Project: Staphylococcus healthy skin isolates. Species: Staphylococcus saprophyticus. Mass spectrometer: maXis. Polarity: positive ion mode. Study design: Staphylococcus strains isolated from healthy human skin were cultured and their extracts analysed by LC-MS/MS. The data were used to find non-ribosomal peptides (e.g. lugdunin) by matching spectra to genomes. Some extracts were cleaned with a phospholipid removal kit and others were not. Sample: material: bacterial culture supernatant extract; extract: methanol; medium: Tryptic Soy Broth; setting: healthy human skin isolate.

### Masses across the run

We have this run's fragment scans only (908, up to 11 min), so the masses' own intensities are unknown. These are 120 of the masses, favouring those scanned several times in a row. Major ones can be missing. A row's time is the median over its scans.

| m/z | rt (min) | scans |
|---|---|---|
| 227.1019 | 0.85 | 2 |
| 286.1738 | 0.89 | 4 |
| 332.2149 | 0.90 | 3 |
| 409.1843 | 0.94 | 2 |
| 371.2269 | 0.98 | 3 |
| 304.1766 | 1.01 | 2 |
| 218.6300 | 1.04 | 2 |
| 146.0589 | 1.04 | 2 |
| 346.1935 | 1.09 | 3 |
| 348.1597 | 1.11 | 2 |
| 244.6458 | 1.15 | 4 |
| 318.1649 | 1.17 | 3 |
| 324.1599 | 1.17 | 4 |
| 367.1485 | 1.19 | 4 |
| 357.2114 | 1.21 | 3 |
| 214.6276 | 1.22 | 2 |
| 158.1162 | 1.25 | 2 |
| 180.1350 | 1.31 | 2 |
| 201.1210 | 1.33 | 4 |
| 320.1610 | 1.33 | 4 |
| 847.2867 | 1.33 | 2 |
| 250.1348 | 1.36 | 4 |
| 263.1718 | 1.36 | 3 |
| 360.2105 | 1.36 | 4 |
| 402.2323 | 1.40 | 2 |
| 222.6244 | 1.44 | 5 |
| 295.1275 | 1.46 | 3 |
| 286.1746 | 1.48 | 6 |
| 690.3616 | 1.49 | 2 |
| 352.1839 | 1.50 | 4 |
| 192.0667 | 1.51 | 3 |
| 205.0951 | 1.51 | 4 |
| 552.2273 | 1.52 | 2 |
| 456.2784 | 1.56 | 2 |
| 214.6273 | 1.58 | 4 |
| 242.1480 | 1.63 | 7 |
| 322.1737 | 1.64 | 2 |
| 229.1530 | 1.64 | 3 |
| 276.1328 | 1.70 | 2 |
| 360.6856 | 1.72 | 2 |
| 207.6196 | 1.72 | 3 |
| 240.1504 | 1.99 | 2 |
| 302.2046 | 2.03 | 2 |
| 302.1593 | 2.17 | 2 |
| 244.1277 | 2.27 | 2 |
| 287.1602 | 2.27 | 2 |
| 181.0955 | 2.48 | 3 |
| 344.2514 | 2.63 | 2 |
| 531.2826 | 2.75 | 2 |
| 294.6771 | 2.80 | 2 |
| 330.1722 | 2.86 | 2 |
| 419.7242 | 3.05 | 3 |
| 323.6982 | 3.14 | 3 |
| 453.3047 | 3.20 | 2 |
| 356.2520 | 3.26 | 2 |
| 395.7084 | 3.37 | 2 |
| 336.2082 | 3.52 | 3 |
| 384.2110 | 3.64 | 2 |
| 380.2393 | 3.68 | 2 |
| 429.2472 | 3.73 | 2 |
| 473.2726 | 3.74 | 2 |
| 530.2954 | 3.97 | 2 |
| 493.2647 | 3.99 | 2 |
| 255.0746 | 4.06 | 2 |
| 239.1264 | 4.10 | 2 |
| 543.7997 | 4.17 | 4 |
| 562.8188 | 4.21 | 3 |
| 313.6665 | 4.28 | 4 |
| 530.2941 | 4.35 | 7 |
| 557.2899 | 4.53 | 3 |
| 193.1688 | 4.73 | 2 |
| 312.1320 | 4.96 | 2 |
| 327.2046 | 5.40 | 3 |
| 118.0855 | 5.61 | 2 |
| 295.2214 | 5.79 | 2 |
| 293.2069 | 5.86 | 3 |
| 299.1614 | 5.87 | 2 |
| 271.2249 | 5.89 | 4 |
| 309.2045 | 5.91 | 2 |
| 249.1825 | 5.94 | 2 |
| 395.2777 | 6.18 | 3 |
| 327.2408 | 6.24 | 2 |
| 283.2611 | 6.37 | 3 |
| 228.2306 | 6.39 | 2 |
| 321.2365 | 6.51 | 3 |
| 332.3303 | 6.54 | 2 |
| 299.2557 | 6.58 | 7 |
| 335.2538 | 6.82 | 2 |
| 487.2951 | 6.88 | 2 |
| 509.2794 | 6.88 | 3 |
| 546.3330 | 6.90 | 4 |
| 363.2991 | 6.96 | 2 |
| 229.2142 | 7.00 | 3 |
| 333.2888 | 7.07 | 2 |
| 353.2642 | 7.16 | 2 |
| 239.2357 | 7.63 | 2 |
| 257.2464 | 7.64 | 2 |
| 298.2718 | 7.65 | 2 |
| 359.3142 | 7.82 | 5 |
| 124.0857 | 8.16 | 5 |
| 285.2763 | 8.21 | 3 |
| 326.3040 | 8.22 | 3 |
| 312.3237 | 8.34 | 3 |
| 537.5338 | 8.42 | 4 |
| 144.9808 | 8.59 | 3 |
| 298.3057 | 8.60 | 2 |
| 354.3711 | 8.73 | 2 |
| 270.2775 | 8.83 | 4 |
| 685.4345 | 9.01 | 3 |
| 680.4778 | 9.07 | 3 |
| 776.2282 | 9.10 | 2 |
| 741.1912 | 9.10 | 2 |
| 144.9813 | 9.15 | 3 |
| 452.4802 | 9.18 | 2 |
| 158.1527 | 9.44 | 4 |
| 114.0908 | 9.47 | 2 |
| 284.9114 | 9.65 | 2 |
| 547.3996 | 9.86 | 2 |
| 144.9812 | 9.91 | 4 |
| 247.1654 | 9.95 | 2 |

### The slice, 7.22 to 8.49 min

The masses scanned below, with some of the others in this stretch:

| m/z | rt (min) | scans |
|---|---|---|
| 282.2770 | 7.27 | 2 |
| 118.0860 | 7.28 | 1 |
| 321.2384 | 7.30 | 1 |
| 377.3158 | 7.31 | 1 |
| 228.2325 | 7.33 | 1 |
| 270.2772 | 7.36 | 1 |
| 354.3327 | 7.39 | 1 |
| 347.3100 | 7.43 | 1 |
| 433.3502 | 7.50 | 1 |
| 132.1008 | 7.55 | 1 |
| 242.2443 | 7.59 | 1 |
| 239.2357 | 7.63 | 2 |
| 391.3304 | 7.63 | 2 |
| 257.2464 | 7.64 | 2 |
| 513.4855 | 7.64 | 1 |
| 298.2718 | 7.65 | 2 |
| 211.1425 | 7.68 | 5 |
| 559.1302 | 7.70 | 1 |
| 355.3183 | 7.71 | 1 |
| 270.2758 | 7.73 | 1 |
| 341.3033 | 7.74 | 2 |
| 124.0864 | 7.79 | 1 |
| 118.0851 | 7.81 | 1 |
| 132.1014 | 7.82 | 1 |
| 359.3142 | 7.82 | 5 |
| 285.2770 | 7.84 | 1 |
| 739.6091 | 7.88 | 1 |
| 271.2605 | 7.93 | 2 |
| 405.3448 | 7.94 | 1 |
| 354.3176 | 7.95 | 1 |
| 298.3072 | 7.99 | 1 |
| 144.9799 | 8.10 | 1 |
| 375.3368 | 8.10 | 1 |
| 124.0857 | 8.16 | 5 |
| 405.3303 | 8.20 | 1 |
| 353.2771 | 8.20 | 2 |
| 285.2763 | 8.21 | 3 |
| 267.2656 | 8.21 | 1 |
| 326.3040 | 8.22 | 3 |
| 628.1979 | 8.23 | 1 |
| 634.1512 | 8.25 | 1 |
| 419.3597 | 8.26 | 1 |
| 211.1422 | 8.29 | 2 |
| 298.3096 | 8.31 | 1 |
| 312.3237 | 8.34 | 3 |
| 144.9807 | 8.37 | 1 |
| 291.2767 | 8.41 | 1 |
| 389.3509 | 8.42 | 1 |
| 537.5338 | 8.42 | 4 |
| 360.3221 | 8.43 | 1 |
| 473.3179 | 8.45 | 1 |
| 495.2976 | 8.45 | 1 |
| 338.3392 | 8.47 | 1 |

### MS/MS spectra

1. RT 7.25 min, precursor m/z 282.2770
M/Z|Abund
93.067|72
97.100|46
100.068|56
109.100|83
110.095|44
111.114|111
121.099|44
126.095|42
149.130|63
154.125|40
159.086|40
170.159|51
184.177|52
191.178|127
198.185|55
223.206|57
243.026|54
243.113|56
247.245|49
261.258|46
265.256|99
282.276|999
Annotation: Best ion formula, uncertain: C18H36NO+.

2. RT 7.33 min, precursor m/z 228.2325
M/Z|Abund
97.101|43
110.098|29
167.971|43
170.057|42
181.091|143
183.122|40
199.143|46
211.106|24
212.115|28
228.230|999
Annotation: The ion is C14H30NO+. A better scan would help confirm this.

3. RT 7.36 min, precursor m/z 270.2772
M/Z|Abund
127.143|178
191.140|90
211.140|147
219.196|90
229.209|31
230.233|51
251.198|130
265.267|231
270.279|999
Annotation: Best ion formula, uncertain: C17H36NO+. A better scan would help confirm this.

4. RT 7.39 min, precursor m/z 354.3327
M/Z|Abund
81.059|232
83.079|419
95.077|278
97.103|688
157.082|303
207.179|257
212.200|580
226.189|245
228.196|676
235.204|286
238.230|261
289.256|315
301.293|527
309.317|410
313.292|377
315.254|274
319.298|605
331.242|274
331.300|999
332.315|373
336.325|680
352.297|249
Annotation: Mass differences fit H2O to 336.325, H2O + NH3 to 319.298.

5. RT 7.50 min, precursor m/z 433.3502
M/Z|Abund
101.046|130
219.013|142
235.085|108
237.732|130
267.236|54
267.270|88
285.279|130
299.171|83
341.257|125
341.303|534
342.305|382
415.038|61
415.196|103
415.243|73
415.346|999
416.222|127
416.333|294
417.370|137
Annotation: Likely formula C24H48O6 ([M+H]+, ion C24H49O6+).

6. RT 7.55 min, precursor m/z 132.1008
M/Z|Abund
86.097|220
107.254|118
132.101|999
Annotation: Likely formula C6H13NO2 ([M+H]+, ion C6H14NO2+). (p = 0.92). Class: Carboxylic acids and derivatives. A better scan would help confirm this.
Annotated peaks: 132.101: precursor; 86.097: C5H12N+ (CH2O2 lost)
Chance of each structure for C6H13NO2 [M+H]+: Leucine, CC(C)CC(N)C(=O)O 45%; Isoleucine, CCC(C)C(N)C(=O)O 7%; something else 48%

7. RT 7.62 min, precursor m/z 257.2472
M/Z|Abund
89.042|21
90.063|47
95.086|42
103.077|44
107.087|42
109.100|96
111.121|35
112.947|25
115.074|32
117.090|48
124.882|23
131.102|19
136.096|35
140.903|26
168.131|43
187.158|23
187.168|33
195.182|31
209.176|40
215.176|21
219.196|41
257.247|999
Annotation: Tentatively the lipid FA 15:0 methyl ester (C16H32O2, [M+H]+).

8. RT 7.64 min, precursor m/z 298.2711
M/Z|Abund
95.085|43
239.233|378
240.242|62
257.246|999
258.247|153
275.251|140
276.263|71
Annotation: The ion is C18H36NO2+. A better scan would help confirm this. (p = 0.90).
Annotated peaks: 257.246: C16H33O2+ (C2H3N lost); 95.085: C7H11+

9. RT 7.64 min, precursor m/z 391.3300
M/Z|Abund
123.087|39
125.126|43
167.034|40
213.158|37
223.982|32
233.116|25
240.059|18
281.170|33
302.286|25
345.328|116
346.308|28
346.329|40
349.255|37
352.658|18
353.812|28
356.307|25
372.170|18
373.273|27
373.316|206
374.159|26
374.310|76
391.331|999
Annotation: Best ion formula, uncertain: C24H43N2O2+.

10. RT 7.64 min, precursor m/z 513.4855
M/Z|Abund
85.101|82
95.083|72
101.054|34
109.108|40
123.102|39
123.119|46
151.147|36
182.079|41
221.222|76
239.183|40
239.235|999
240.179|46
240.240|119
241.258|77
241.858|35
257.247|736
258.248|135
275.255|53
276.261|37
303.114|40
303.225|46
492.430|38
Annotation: Comes out with scan 7, and together they fit one molecule, C16H32O2, as [M+H]+ there and [2M+H]+ here. The ion is then C32H65O4+.
Annotated peaks: 275.255: C16H35O3+; 257.247: C16H33O2+; 239.235: C16H31O+; 85.101: C6H13+

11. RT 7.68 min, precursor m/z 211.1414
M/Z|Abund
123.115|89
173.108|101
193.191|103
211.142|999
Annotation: Best ion formula, uncertain: C11H19N2O2+. A better scan would help confirm this.

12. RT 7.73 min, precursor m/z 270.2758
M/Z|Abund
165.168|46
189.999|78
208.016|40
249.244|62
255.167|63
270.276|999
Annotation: Best ion formula, uncertain: C17H36NO+. A better scan would help confirm this.

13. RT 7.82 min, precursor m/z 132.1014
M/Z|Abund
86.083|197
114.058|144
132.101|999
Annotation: The ion is C6H14NO2+. A better scan would help confirm this.

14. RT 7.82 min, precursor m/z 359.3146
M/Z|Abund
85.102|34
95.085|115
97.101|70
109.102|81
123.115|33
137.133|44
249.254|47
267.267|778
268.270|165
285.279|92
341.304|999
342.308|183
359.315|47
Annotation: Likely the lipid MG 18:0 (C21H42O4, [M+H]+). (p = 0.77).
Annotated peaks: 359.315: precursor; 341.304: C21H41O3+ (H2O lost); 285.279: C18H37O2+ (C3H6O2 lost); 267.267: C18H35O+ (C3H8O3 lost); 137.133: C10H17+; 109.102: C8H13+; 97.101: C7H13+; 95.085: C7H11+

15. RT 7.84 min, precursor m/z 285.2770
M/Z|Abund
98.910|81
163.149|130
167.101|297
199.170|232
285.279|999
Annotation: Best ion formula, uncertain: C18H37O2+.

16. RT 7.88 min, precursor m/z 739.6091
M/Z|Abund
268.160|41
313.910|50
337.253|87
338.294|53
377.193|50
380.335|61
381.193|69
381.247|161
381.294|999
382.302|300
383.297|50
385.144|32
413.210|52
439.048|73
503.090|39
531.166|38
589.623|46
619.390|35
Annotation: Best ion formula, uncertain: C42H84NaO8+. A better scan would help confirm this. (p = 0.80).
Annotated peaks: 381.294: C21H42NaO4+; 381.247: C18H37O8+

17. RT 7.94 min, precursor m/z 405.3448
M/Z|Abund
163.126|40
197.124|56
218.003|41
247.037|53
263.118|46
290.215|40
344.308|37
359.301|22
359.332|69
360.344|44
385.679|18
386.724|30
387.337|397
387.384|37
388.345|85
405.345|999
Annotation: Mass differences fit H2O to 387.337. Tentative formulas, best first: C25H45N2O2+ 0.86. Top candidate: [M+H]+ of C25H44N2O2. If C25H45N2O2+: peaks explained: 387.337 C25H43N2O+, 359.301 C23H39N2O+.

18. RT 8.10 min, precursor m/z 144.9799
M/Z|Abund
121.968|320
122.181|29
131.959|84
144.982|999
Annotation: Likely inorganic or metal-containing ion. A better scan would help confirm this. (p = 0.69)

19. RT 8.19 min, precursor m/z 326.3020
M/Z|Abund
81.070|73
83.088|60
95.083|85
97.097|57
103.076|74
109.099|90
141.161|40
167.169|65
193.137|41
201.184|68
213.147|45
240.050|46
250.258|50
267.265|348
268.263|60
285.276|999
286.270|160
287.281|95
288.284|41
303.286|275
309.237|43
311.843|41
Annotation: The ion is C20H40NO2+. A better scan would help confirm this. (p = 0.92).
Annotated peaks: 285.276: C18H37O2+ (C2H3N lost); 268.263: C17H34NO+ (C3H6O lost); 267.265: C18H35O+ (C2H5NO lost); 201.184: C12H25O2+; 109.099: C8H13+; 103.076: C5H11O2+; 81.070: C6H9+

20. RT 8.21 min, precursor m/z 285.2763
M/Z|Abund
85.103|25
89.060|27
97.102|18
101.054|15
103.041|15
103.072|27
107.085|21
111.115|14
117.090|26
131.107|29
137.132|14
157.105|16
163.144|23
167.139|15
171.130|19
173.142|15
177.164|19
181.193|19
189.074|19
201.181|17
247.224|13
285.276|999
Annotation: Best ion formula, uncertain: C18H37O2+.

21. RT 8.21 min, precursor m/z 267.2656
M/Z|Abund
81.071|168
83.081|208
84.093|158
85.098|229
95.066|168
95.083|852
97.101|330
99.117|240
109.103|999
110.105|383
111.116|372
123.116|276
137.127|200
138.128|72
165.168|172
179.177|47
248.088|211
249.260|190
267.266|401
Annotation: Best ion formula, uncertain: C18H35O+. (p = 0.84).
Annotated peaks: 267.266: precursor; 249.260: C18H33+ (H2O lost); 179.177: C13H23+ (C5H12O lost); 123.116: C9H15+; 111.116: C8H15+; 99.117: C7H15+; 97.101: C7H13+; 95.083: C7H11+; 81.071: C6H9+

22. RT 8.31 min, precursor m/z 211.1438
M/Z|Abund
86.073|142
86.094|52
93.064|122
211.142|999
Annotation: Likely formula C11H18N2O2 ([M+H]+, ion C11H19N2O2+). (p = 0.73). Class: Carboxylic acids and derivatives. A better scan would help confirm this.
Annotated peaks: 211.142: precursor; 93.064: C2H9N2O2+; 86.094: C5H12N+
Chance of each structure for C11H18N2O2 [M+H]+: Cyclo(proline-leucine), CC(C)CC1NC(=O)C2CCCN2C1=O 29%; something else 71%

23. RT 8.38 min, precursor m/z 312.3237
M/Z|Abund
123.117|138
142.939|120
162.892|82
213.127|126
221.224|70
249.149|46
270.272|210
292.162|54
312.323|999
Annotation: Best ion formula, uncertain: C20H42NO+. A better scan would help confirm this.

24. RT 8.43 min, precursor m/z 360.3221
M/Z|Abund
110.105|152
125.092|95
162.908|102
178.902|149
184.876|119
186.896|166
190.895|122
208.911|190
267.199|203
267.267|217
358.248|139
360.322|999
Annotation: The ion is C22H43NNaO+. This ion alone may not settle the call. Much of the strong signal is not assigned to this ion.

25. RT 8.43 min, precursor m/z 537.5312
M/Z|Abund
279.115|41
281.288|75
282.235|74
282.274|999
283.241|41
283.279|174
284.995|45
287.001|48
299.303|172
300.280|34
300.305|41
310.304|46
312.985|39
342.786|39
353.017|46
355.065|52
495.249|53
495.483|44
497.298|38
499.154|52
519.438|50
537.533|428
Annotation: The ion is C34H69N2O2+. A better scan would help confirm this. Much of the strong signal is not assigned to this ion.

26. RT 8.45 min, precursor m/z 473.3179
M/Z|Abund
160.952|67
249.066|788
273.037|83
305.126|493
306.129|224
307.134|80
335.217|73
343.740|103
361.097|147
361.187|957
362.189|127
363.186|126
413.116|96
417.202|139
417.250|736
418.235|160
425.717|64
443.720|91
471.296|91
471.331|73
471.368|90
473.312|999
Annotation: Best ion formula, uncertain: C29H46O3P+. A better scan would help confirm this.

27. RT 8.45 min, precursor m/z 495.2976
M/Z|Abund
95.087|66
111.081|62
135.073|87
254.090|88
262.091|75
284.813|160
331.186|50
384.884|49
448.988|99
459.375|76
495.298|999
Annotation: The ion is C29H45NaO3P+. This ion alone may not settle the call.

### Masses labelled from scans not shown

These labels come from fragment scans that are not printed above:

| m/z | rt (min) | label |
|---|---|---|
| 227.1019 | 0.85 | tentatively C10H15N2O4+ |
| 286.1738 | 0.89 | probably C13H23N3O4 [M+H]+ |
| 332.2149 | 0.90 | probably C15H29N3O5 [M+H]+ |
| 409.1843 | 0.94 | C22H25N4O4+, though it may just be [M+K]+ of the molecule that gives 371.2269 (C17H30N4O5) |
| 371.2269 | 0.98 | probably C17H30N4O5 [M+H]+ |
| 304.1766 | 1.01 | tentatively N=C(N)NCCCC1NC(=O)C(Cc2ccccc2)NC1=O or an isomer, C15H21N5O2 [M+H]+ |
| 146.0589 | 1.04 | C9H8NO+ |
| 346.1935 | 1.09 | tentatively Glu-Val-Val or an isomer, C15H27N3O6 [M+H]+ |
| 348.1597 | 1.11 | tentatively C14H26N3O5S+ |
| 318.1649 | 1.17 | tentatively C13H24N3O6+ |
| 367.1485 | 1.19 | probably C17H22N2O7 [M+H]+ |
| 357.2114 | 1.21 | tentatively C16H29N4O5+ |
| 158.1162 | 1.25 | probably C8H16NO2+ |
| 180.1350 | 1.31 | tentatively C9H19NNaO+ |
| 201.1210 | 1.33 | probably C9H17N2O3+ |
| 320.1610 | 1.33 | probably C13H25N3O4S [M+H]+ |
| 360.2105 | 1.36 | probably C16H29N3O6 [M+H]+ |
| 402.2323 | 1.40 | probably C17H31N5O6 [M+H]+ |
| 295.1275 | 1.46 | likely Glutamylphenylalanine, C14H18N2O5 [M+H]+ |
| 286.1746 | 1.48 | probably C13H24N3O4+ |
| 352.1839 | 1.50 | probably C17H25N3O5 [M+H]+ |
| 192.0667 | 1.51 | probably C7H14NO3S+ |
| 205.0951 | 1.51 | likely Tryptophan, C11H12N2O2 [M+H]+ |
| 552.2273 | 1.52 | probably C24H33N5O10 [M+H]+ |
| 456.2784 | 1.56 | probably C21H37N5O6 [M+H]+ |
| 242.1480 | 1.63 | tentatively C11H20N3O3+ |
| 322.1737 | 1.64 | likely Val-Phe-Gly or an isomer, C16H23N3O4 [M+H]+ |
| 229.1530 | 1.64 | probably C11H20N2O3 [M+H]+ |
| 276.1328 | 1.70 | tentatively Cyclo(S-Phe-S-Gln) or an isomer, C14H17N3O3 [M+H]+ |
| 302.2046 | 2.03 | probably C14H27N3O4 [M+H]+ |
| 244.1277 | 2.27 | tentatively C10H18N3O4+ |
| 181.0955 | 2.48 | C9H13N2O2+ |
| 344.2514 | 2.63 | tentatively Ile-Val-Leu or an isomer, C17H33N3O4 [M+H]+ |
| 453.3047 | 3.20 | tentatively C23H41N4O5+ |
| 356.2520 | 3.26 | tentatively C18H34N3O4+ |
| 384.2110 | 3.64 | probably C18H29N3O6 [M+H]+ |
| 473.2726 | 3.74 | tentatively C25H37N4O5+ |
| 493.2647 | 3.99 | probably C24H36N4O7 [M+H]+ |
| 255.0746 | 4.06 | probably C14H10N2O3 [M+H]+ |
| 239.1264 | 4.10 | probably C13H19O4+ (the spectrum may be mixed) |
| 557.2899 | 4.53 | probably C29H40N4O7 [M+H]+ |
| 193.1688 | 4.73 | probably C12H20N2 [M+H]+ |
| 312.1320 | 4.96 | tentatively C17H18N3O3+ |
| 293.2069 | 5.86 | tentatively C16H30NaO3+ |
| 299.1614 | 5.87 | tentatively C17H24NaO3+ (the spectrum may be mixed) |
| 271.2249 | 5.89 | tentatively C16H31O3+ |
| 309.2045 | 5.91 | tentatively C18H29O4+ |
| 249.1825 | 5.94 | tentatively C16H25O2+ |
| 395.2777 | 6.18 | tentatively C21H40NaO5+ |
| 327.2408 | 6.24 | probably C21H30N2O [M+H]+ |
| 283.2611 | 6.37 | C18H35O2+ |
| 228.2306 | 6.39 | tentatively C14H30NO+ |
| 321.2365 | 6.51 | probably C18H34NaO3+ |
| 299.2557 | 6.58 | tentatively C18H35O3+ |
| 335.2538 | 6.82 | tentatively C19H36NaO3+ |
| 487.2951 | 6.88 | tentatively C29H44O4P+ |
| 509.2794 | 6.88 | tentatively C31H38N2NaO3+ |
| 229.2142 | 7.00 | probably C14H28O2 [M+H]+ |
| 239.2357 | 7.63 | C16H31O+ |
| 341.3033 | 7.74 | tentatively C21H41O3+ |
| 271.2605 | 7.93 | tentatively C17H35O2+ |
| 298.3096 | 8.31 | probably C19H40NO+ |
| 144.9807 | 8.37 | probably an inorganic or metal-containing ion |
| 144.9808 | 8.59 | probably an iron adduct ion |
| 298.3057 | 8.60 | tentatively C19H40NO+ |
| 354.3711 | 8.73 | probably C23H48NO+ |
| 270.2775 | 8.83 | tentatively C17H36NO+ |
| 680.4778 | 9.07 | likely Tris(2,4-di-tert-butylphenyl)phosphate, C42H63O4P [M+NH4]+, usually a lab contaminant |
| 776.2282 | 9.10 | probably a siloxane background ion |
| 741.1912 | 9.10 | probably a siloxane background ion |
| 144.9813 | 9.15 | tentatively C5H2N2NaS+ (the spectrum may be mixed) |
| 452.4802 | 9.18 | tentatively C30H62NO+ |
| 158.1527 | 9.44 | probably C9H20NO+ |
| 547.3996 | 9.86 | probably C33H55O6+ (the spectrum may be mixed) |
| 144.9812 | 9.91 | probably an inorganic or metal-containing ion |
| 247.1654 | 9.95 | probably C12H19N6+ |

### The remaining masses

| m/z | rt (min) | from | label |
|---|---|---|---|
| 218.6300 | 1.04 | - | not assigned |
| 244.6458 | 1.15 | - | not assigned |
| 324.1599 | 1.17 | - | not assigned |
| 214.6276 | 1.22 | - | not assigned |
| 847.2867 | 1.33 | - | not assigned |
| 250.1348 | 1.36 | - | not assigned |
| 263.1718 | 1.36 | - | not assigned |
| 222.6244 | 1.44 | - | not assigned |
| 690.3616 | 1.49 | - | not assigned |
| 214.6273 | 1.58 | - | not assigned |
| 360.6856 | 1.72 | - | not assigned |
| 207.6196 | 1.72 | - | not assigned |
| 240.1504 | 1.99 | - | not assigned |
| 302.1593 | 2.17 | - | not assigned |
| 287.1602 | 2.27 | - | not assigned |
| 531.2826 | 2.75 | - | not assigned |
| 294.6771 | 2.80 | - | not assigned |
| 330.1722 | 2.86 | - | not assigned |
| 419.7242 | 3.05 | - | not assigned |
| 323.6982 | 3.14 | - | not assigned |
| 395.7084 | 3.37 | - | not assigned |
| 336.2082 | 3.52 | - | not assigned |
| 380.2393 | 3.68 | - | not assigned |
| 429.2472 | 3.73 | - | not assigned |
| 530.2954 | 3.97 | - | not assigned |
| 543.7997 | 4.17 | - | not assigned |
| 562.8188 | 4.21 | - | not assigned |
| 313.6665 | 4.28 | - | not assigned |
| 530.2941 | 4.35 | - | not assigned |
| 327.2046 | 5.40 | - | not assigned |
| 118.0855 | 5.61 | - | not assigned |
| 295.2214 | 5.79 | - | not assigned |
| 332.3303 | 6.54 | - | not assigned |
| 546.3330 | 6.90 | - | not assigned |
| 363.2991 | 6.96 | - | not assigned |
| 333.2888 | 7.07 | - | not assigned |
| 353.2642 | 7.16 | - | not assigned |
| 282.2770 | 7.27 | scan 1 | tentatively C18H36NO+ |
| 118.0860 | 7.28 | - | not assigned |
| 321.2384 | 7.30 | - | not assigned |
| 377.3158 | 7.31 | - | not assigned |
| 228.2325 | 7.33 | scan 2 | probably C14H30NO+ |
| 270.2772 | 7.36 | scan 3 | tentatively C17H36NO+ |
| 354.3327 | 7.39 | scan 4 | not assigned |
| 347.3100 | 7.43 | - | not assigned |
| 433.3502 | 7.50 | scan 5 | probably C24H48O6 [M+H]+ |
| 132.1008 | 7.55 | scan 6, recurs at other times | probably C6H13NO2 [M+H]+ (perhaps background, or a peak's tail) |
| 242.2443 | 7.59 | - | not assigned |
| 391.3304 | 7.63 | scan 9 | tentatively C24H43N2O2+ |
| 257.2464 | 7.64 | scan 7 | tentatively FA 15:0 methyl ester, C16H32O2 [M+H]+ |
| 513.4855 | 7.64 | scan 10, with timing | probably [2M+H]+ of the molecule that gives 257.2464 (tentatively FA 15:0 methyl ester) |
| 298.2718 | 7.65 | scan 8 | probably C18H36NO2+ |
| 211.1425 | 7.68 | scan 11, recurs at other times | tentatively C11H19N2O2+ (perhaps background, or a peak's tail) |
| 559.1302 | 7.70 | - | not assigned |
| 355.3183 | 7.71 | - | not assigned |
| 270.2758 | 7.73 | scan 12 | tentatively C17H36NO+ |
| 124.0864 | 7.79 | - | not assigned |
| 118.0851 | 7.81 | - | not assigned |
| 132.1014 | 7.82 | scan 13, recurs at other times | probably C6H14NO2+ (perhaps background, or a peak's tail) |
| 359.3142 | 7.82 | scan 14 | likely MG 18:0, C21H42O4 [M+H]+ |
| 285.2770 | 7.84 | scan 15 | tentatively C18H37O2+ |
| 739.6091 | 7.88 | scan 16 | tentatively C42H84NaO8+ |
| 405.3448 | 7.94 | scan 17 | not assigned |
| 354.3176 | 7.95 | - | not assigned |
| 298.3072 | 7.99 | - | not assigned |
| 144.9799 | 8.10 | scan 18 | probably an inorganic or metal-containing ion |
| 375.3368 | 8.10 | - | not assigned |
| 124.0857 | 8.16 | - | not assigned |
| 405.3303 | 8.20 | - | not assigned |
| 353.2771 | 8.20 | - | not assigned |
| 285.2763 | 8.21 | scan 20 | tentatively C18H37O2+ |
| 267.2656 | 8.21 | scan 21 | tentatively C18H35O+ |
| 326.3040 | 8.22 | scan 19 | probably C20H40NO2+ |
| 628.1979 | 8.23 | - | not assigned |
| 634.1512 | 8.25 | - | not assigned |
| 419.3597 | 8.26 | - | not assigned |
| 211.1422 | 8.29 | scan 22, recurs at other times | probably C11H18N2O2 [M+H]+ (perhaps background, or a peak's tail) |
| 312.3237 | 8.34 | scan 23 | tentatively C20H42NO+ |
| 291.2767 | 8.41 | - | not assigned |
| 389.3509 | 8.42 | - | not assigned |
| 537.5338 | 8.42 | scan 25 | probably C34H69N2O2+ (the spectrum may be mixed) |
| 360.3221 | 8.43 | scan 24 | probably C22H43NNaO+ (the spectrum may be mixed) |
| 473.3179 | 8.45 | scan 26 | tentatively C29H46O3P+ |
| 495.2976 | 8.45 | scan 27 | probably C29H45NaO3P+ |
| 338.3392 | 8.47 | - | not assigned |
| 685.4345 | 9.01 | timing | probably [M+Na]+ of the molecule that gives 680.4778 (likely Tris(2,4-di-tert-butylphenyl)phosphate), usually a lab contaminant |
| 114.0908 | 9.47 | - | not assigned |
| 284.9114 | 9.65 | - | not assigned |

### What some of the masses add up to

- At 7.64 min, 2 masses probably come from one molecule, tentatively FA 15:0 methyl ester (C16H32O2): 257.2464 [M+H]+ and 513.4855 [2M+H]+.
- At 9.07 min, 2 masses probably come from one molecule, likely Tris(2,4-di-tert-butylphenyl)phosphate (C42H63O4P), usually a lab contaminant: 680.4778 [M+NH4]+ and 685.4345 [M+Na]+.